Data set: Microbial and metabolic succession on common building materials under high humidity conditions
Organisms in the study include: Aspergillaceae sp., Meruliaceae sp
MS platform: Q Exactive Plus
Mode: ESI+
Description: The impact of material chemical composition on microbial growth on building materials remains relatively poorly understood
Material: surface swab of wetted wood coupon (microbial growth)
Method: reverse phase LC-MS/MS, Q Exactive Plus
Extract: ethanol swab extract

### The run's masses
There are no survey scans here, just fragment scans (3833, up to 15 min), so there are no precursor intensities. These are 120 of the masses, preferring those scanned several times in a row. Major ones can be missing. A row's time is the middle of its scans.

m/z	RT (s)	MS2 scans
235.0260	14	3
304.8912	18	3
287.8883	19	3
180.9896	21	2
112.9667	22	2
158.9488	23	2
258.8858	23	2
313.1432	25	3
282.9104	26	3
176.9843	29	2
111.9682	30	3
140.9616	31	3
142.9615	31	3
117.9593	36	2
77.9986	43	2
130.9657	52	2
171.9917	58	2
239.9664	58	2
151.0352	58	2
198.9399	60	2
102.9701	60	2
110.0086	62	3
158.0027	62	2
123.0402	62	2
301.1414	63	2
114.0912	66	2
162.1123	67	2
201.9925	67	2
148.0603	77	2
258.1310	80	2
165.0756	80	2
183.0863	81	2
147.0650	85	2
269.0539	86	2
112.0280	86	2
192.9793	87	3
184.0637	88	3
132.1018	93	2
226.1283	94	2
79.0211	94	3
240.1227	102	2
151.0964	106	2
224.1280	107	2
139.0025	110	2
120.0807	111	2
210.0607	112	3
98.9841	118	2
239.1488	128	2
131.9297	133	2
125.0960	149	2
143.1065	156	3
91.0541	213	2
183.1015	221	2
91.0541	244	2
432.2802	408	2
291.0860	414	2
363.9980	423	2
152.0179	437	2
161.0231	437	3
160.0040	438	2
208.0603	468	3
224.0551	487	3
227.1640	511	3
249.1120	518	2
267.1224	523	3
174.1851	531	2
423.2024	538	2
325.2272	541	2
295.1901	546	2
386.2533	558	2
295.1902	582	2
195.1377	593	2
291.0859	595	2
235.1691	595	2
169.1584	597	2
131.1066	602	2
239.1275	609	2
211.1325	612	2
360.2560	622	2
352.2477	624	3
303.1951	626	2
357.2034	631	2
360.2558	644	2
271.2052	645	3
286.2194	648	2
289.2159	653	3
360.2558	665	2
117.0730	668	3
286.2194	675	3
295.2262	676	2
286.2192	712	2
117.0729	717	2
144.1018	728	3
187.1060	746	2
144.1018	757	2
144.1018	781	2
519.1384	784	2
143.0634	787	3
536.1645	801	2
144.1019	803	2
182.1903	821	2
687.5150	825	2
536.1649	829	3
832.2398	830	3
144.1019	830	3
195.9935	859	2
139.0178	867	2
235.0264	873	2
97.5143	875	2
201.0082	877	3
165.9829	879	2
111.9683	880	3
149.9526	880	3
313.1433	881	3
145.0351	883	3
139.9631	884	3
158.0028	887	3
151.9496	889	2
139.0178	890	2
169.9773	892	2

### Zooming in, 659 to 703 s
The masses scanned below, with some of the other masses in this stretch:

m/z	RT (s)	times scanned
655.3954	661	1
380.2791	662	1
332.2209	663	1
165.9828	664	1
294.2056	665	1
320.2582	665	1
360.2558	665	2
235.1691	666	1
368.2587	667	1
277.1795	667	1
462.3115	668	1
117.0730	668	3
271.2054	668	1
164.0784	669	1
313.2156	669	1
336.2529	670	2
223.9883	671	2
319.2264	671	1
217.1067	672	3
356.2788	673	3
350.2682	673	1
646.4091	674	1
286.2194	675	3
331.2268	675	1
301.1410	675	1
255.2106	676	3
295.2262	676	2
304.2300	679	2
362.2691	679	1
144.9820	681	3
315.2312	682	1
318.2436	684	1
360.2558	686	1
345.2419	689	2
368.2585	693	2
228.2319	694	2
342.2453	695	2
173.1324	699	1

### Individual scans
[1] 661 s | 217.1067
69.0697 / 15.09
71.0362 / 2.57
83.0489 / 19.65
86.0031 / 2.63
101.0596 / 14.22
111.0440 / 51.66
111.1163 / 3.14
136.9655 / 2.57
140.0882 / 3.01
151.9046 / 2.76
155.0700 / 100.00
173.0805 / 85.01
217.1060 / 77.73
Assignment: Tentatively Lactone G (AA-DEG), O=C1CCCCC(=O)OCCOCCO1 or a related isomer (C10H16O5, [M+H]+).
Possible structures (probability):
  Lactone G (AA-DEG), O=C1CCCCC(=O)OCCOCCO1 as [M+H]+, p=0.47
  bis(2-hydroxyethyl) hexanedioate, O=C(CCCCC(=O)OCCO)OCCO as [M+H-H2O]+, p=0.07
  6-[2-(2-hydroxyethoxy)ethoxy]-6-oxohexanoic acid, O=C(O)CCCCC(=O)OCCOCCO as [M+H-H2O]+, p=0.06
  other, p=0.40
Peak assignments:
  m/z 217.1060 C10H17O5+ precursor
  m/z 173.0805 C8H13O4+ (loss of C2H4O)
  m/z 155.0700 C8H11O3+ (loss of C2H6O2)
  m/z 111.0440 C6H7O2+
  m/z 101.0596 C5H9O2+
  m/z 83.0489 C5H7O+
  m/z 69.0697 C5H9+

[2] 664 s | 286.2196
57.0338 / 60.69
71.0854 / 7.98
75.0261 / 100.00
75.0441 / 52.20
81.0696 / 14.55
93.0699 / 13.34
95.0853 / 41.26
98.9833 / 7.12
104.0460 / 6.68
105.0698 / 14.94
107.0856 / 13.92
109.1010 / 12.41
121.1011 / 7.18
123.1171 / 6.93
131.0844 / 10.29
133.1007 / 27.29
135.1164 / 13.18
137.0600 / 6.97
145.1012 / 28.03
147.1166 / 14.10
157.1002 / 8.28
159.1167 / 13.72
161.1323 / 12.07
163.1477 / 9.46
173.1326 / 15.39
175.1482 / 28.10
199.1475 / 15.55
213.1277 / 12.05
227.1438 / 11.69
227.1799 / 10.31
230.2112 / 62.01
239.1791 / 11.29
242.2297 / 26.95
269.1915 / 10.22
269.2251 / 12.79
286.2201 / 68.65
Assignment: Precursor loses CO2 to 242.2297. Fragments with one fitting formula: 123.1171 C9H15+, 109.1010 C8H13+, 95.0853 C7H11+, 81.0696 C6H9+, 75.0441 C3H7O2+, 71.0854 C5H11+, 57.0338 C3H5O+.

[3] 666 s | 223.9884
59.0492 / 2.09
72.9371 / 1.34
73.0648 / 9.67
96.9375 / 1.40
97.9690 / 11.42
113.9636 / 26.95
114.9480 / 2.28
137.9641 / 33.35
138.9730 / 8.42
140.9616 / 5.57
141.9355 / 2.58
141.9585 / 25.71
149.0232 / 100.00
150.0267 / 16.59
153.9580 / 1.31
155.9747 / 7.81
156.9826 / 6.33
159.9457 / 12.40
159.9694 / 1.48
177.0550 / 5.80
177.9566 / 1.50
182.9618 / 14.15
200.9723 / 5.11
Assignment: Likely inorganic or metal-containing ion.

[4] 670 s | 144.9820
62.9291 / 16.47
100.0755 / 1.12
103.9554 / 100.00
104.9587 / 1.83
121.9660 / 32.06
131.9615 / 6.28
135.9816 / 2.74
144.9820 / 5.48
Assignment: Likely inorganic or metal-containing ion.

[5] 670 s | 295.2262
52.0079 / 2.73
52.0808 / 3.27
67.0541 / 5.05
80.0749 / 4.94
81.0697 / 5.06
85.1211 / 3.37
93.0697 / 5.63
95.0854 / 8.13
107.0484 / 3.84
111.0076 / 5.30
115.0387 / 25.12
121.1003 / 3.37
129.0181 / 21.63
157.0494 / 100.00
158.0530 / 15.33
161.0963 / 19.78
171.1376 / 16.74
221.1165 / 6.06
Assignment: Ion formula C18H31O3+; adduct and structure open. A better scan would help confirm this. Some main peaks are unassigned, so the spectrum may be mixed.

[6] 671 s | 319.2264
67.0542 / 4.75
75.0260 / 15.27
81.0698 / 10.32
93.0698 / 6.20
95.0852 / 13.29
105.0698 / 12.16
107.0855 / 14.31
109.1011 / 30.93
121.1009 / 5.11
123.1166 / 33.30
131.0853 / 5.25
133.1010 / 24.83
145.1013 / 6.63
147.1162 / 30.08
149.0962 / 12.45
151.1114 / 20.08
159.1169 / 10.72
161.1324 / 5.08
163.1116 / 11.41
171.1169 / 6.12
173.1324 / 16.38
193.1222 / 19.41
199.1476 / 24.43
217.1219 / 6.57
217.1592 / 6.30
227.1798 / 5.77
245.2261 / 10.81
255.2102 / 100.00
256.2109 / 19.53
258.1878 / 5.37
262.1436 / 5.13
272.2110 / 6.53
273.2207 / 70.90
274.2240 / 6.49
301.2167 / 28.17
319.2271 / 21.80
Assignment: Ion formula C20H31O3+; adduct and structure open. Likely class: Prenol lipids.
Peak assignments:
  m/z 319.2271 C20H31O3+ precursor
  m/z 301.2167 C20H29O2+ (loss of H2O)
  m/z 273.2207 C19H29O+ (loss of CH2O2)
  m/z 255.2102 C19H27+ (loss of CH2O2 + H2O)
  m/z 245.2261 C18H29+ (loss of C2H2O3)
  m/z 227.1798 C17H23+ (loss of C3H8O3)
  m/z 217.1592 C15H21O+
  m/z 217.1219 C14H17O2+
  m/z 199.1476 C15H19+
  m/z 193.1222 C12H17O2+
  m/z 173.1324 C13H17+
  m/z 171.1169 C13H15+
  m/z 163.1116 C11H15O+
  m/z 161.1324 C12H17+
  m/z 159.1169 C12H15+
  m/z 151.1114 C10H15O+
  m/z 149.0962 C10H13O+
  m/z 147.1162 C11H15+
  m/z 145.1013 C11H13+
  m/z 133.1010 C10H13+
  m/z 131.0853 C10H11+
  m/z 123.1166 C9H15+
  m/z 121.1009 C9H13+
  m/z 109.1011 C8H13+
  m/z 107.0855 C8H11+
  m/z 105.0698 C8H9+
  m/z 95.0852 C7H11+
  m/z 93.0698 C7H9+
  m/z 81.0698 C6H9+
  m/z 67.0542 C5H7+

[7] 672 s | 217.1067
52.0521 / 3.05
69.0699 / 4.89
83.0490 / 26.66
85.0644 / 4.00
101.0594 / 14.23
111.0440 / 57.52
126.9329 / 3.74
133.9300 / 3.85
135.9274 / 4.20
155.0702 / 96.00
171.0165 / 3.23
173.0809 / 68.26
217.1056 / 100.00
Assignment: [M+H]+ of C10H16O5; best candidate, uncertain: Lactone G (AA-DEG), O=C1CCCCC(=O)OCCOCCO1.
Possible structures for C10H16O5 [M+H]+ (probability):
  Lactone G (AA-DEG), O=C1CCCCC(=O)OCCOCCO1, p=0.60
  other, p=0.40
Peak assignments:
  m/z 217.1056 C10H17O5+ precursor
  m/z 173.0809 C8H13O4+ (loss of C2H4O)
  m/z 155.0702 C8H11O3+ (loss of C2H6O2)
  m/z 111.0440 C6H7O2+
  m/z 101.0594 C5H9O2+
  m/z 85.0644 C5H9O+
  m/z 83.0490 C5H7O+
  m/z 69.0699 C5H9+

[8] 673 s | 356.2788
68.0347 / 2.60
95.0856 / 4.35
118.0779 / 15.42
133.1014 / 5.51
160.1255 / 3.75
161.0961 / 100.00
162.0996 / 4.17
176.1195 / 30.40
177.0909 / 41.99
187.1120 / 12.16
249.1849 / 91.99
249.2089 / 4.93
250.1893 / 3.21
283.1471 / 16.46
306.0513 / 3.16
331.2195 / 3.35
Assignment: [M+NH4]+ of C20H34O4; best candidate, uncertain: 1,4-bis(2-tert-butylperoxypropan-2-yl)benzene, CC(C)(C)OOC(C)(C)c1ccc(C(C)(C)OOC(C)(C)C)cc1.
Possible structures for C20H34O4 [M+NH4]+ (probability):
  1,4-bis(2-tert-butylperoxypropan-2-yl)benzene, CC(C)(C)OOC(C)(C)c1ccc(C(C)(C)OOC(C)(C)C)cc1, p=0.56
  other, p=0.44
Peak assignments:
  m/z 187.1120 C13H15O+
  m/z 177.0909 C11H13O2+
  m/z 176.1195 C12H16O+•
  m/z 161.0961 C11H13O+
  m/z 133.1014 C10H13+
  m/z 118.0779 C9H10+•
  m/z 95.0856 C7H11+

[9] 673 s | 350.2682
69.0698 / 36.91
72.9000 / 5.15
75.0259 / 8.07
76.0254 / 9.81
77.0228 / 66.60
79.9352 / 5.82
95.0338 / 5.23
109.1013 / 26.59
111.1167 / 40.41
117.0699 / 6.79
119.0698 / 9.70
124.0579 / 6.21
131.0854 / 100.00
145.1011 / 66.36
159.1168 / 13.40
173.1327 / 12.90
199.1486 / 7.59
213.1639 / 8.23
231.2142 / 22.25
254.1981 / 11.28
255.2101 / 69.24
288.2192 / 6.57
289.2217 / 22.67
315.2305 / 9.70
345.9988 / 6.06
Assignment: C21H36NO3+; most likely C21H32O3 as [M+NH4]+. No structure assigned.
Peak assignments:
  m/z 315.2305 C21H31O2+ (loss of H2O + NH3)
  m/z 255.2101 C19H27+
  m/z 173.1327 C13H17+
  m/z 159.1168 C12H15+
  m/z 145.1011 C11H13+
  m/z 131.0854 C10H11+
  m/z 119.0698 C5H11O3+
  m/z 117.0699 C9H9+
  m/z 111.1167 C8H15+
  m/z 109.1013 C8H13+
  m/z 77.0228 C2H5O3+
  m/z 69.0698 C5H9+

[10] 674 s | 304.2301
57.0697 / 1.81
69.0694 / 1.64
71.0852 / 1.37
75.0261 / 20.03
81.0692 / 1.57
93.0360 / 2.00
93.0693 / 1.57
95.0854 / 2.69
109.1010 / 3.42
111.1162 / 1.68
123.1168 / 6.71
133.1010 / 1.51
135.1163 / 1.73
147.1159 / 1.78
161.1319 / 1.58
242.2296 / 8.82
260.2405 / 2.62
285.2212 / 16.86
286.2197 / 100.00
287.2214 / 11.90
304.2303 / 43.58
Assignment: Candidate ion formulas, none certain: C16H34NO2S+, score 0.38. Precursor loses H2O to 286.2197.

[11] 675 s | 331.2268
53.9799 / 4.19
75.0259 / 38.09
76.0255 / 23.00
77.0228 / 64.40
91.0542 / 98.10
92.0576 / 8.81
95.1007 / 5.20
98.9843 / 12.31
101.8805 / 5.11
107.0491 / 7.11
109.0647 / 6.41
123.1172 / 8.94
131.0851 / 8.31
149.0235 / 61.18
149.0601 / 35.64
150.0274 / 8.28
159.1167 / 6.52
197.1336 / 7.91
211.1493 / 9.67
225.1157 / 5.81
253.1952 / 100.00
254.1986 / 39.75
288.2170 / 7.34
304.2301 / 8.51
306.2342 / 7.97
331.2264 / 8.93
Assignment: Ion formula C21H31O3+; adduct and structure open.
Peak assignments:
  m/z 331.2264 C21H31O3+ precursor
  m/z 253.1952 C19H25+ (loss of C2H6O3)
  m/z 159.1167 C12H15+
  m/z 149.0601 C9H9O2+
  m/z 149.0235 C8H5O3+
  m/z 131.0851 C10H11+
  m/z 123.1172 C9H15+
  m/z 109.0647 C7H9O+
  m/z 107.0491 C7H7O+
  m/z 91.0542 C7H7+
  m/z 77.0228 C2H5O3+

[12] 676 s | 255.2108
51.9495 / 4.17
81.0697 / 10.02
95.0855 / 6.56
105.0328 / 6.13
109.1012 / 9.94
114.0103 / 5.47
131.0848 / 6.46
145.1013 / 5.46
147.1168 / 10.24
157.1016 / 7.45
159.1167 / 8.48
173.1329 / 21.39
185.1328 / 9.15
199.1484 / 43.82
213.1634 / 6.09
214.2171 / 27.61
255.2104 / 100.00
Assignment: Ion formula probably C19H27+.
Peak assignments:
  m/z 255.2104 C19H27+ precursor
  m/z 213.1634 C16H21+ (loss of C3H6)
  m/z 199.1484 C15H19+ (loss of C4H8)
  m/z 185.1328 C14H17+ (loss of C5H10)
  m/z 173.1329 C13H17+ (loss of C6H10)
  m/z 159.1167 C12H15+ (loss of C7H12)
  m/z 157.1016 C12H13+ (loss of C7H14)
  m/z 147.1168 C11H15+
  m/z 145.1013 C11H13+
  m/z 131.0848 C10H11+
  m/z 109.1012 C8H13+
  m/z 95.0855 C7H11+
  m/z 81.0697 C6H9+

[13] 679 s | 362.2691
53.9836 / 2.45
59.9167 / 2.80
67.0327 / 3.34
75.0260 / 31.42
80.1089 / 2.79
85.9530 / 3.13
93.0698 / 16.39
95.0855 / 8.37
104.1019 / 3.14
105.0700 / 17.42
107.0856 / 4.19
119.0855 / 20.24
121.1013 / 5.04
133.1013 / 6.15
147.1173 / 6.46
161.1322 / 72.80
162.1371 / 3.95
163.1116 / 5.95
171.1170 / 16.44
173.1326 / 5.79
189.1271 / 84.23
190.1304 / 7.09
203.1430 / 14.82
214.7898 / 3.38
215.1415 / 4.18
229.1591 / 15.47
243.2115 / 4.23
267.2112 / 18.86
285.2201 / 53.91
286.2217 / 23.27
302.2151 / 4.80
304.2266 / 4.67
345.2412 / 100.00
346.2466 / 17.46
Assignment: Ion formula C22H36NO3+; adduct and structure open.
Peak assignments:
  m/z 345.2412 C22H33O3+ (loss of NH3)
  m/z 304.2266 C19H30NO2+ (loss of C3H6O)
  m/z 285.2201 C20H29O+ (loss of C2H7NO2)
  m/z 267.2112 C20H27+
  m/z 243.2115 C18H27+
  m/z 229.1591 C16H21O+
  m/z 203.1430 C14H19O+
  m/z 189.1271 C13H17O+
  m/z 173.1326 C13H17+
  m/z 171.1170 C13H15+
  m/z 163.1116 C11H15O+
  m/z 161.1322 C12H17+
  m/z 147.1173 C11H15+
  m/z 133.1013 C10H13+
  m/z 121.1013 C9H13+
  m/z 119.0855 C9H11+
  m/z 107.0856 C8H11+
  m/z 105.0700 C8H9+
  m/z 95.0855 C7H11+
  m/z 93.0698 C7H9+

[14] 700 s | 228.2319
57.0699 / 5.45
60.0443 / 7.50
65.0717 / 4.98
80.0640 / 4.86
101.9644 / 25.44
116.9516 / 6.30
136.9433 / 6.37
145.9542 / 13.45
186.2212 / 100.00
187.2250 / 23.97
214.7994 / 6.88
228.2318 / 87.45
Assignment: C14H30NO+; most likely C14H29NO as [M+H]+. No structure assigned. Likely class: Carboxylic acids and derivatives.
Possible structures for C14H29NO [M+H]+ (probability):
  N-dodecylacetamide, CCCCCCCCCCCCNC(C)=O, p=0.43
  CC(=O)NCCCCCCCCCC(C)C (in silico), p=0.08
  other, p=0.49
Peak assignments:
  m/z 228.2318 C14H30NO+ precursor
  m/z 186.2212 C12H28N+ (loss of C2H2O)
  m/z 60.0443 C2H6NO+
  m/z 57.0699 C4H9+

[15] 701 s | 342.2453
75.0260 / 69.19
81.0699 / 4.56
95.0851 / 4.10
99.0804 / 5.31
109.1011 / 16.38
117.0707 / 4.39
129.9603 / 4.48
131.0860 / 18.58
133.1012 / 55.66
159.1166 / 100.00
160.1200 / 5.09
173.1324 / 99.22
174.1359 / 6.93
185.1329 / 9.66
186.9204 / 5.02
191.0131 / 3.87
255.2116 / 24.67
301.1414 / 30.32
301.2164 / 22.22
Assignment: Candidate ion formulas, none certain: C19H36NO2S+, score 0.79. If right, neutral C19H35NO2S, [M+H]+. Under C19H36NO2S+: fragment formulas: 255.2116 C19H27+, 185.1329 C14H17+, 173.1324 C13H17+, 159.1166 C12H15+, 133.1012 C10H13+, 131.0860 C10H11+, 117.0707 C9H9+, 109.1011 C8H13+, 99.0804 C6H11O+, 95.0851 C7H11+, 81.0699 C6H9+, 75.0260 C3H7S+.

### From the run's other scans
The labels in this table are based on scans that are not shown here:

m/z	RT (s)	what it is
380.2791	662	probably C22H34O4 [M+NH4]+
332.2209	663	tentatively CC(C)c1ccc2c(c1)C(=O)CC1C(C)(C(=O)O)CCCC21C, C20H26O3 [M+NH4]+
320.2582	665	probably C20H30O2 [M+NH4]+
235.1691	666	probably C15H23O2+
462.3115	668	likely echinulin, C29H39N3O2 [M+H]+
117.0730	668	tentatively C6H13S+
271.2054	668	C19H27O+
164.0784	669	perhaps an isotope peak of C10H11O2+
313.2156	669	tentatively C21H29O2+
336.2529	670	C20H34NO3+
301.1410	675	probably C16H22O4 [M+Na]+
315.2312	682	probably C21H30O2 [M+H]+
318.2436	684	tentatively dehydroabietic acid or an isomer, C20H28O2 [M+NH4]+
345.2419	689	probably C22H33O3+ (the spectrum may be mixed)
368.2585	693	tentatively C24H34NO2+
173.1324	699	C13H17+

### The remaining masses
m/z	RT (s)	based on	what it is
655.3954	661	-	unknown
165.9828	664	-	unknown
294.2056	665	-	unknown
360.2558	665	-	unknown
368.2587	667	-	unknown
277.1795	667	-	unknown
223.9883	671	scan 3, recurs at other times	probably an inorganic or metal-containing ion (perhaps background, or a peak's tail)
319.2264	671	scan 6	C20H31O3+
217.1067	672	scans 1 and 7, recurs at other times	tentatively Lactone G (AA-DEG) or an isomer, C10H16O5 [M+H]+, usually a lab contaminant (perhaps background, or a peak's tail)
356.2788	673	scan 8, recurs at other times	tentatively 1,4-bis(2-tert-butylperoxypropan-2-yl)benzene, C20H34O4 [M+NH4]+, usually a lab contaminant (perhaps background, or a peak's tail)
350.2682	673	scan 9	probably C21H32O3 [M+NH4]+
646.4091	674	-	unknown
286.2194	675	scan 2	unknown
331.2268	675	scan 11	C21H31O3+
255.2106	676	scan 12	tentatively C19H27+
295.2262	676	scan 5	probably C18H31O3+ (the spectrum may be mixed)
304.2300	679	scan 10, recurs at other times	unknown (perhaps background, or a peak's tail)
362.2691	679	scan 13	C22H36NO3+
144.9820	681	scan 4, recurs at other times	probably an inorganic or metal-containing ion (perhaps background, or a peak's tail)
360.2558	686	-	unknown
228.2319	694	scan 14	probably C14H29NO [M+H]+
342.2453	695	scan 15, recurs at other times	unknown (perhaps background, or a peak's tail)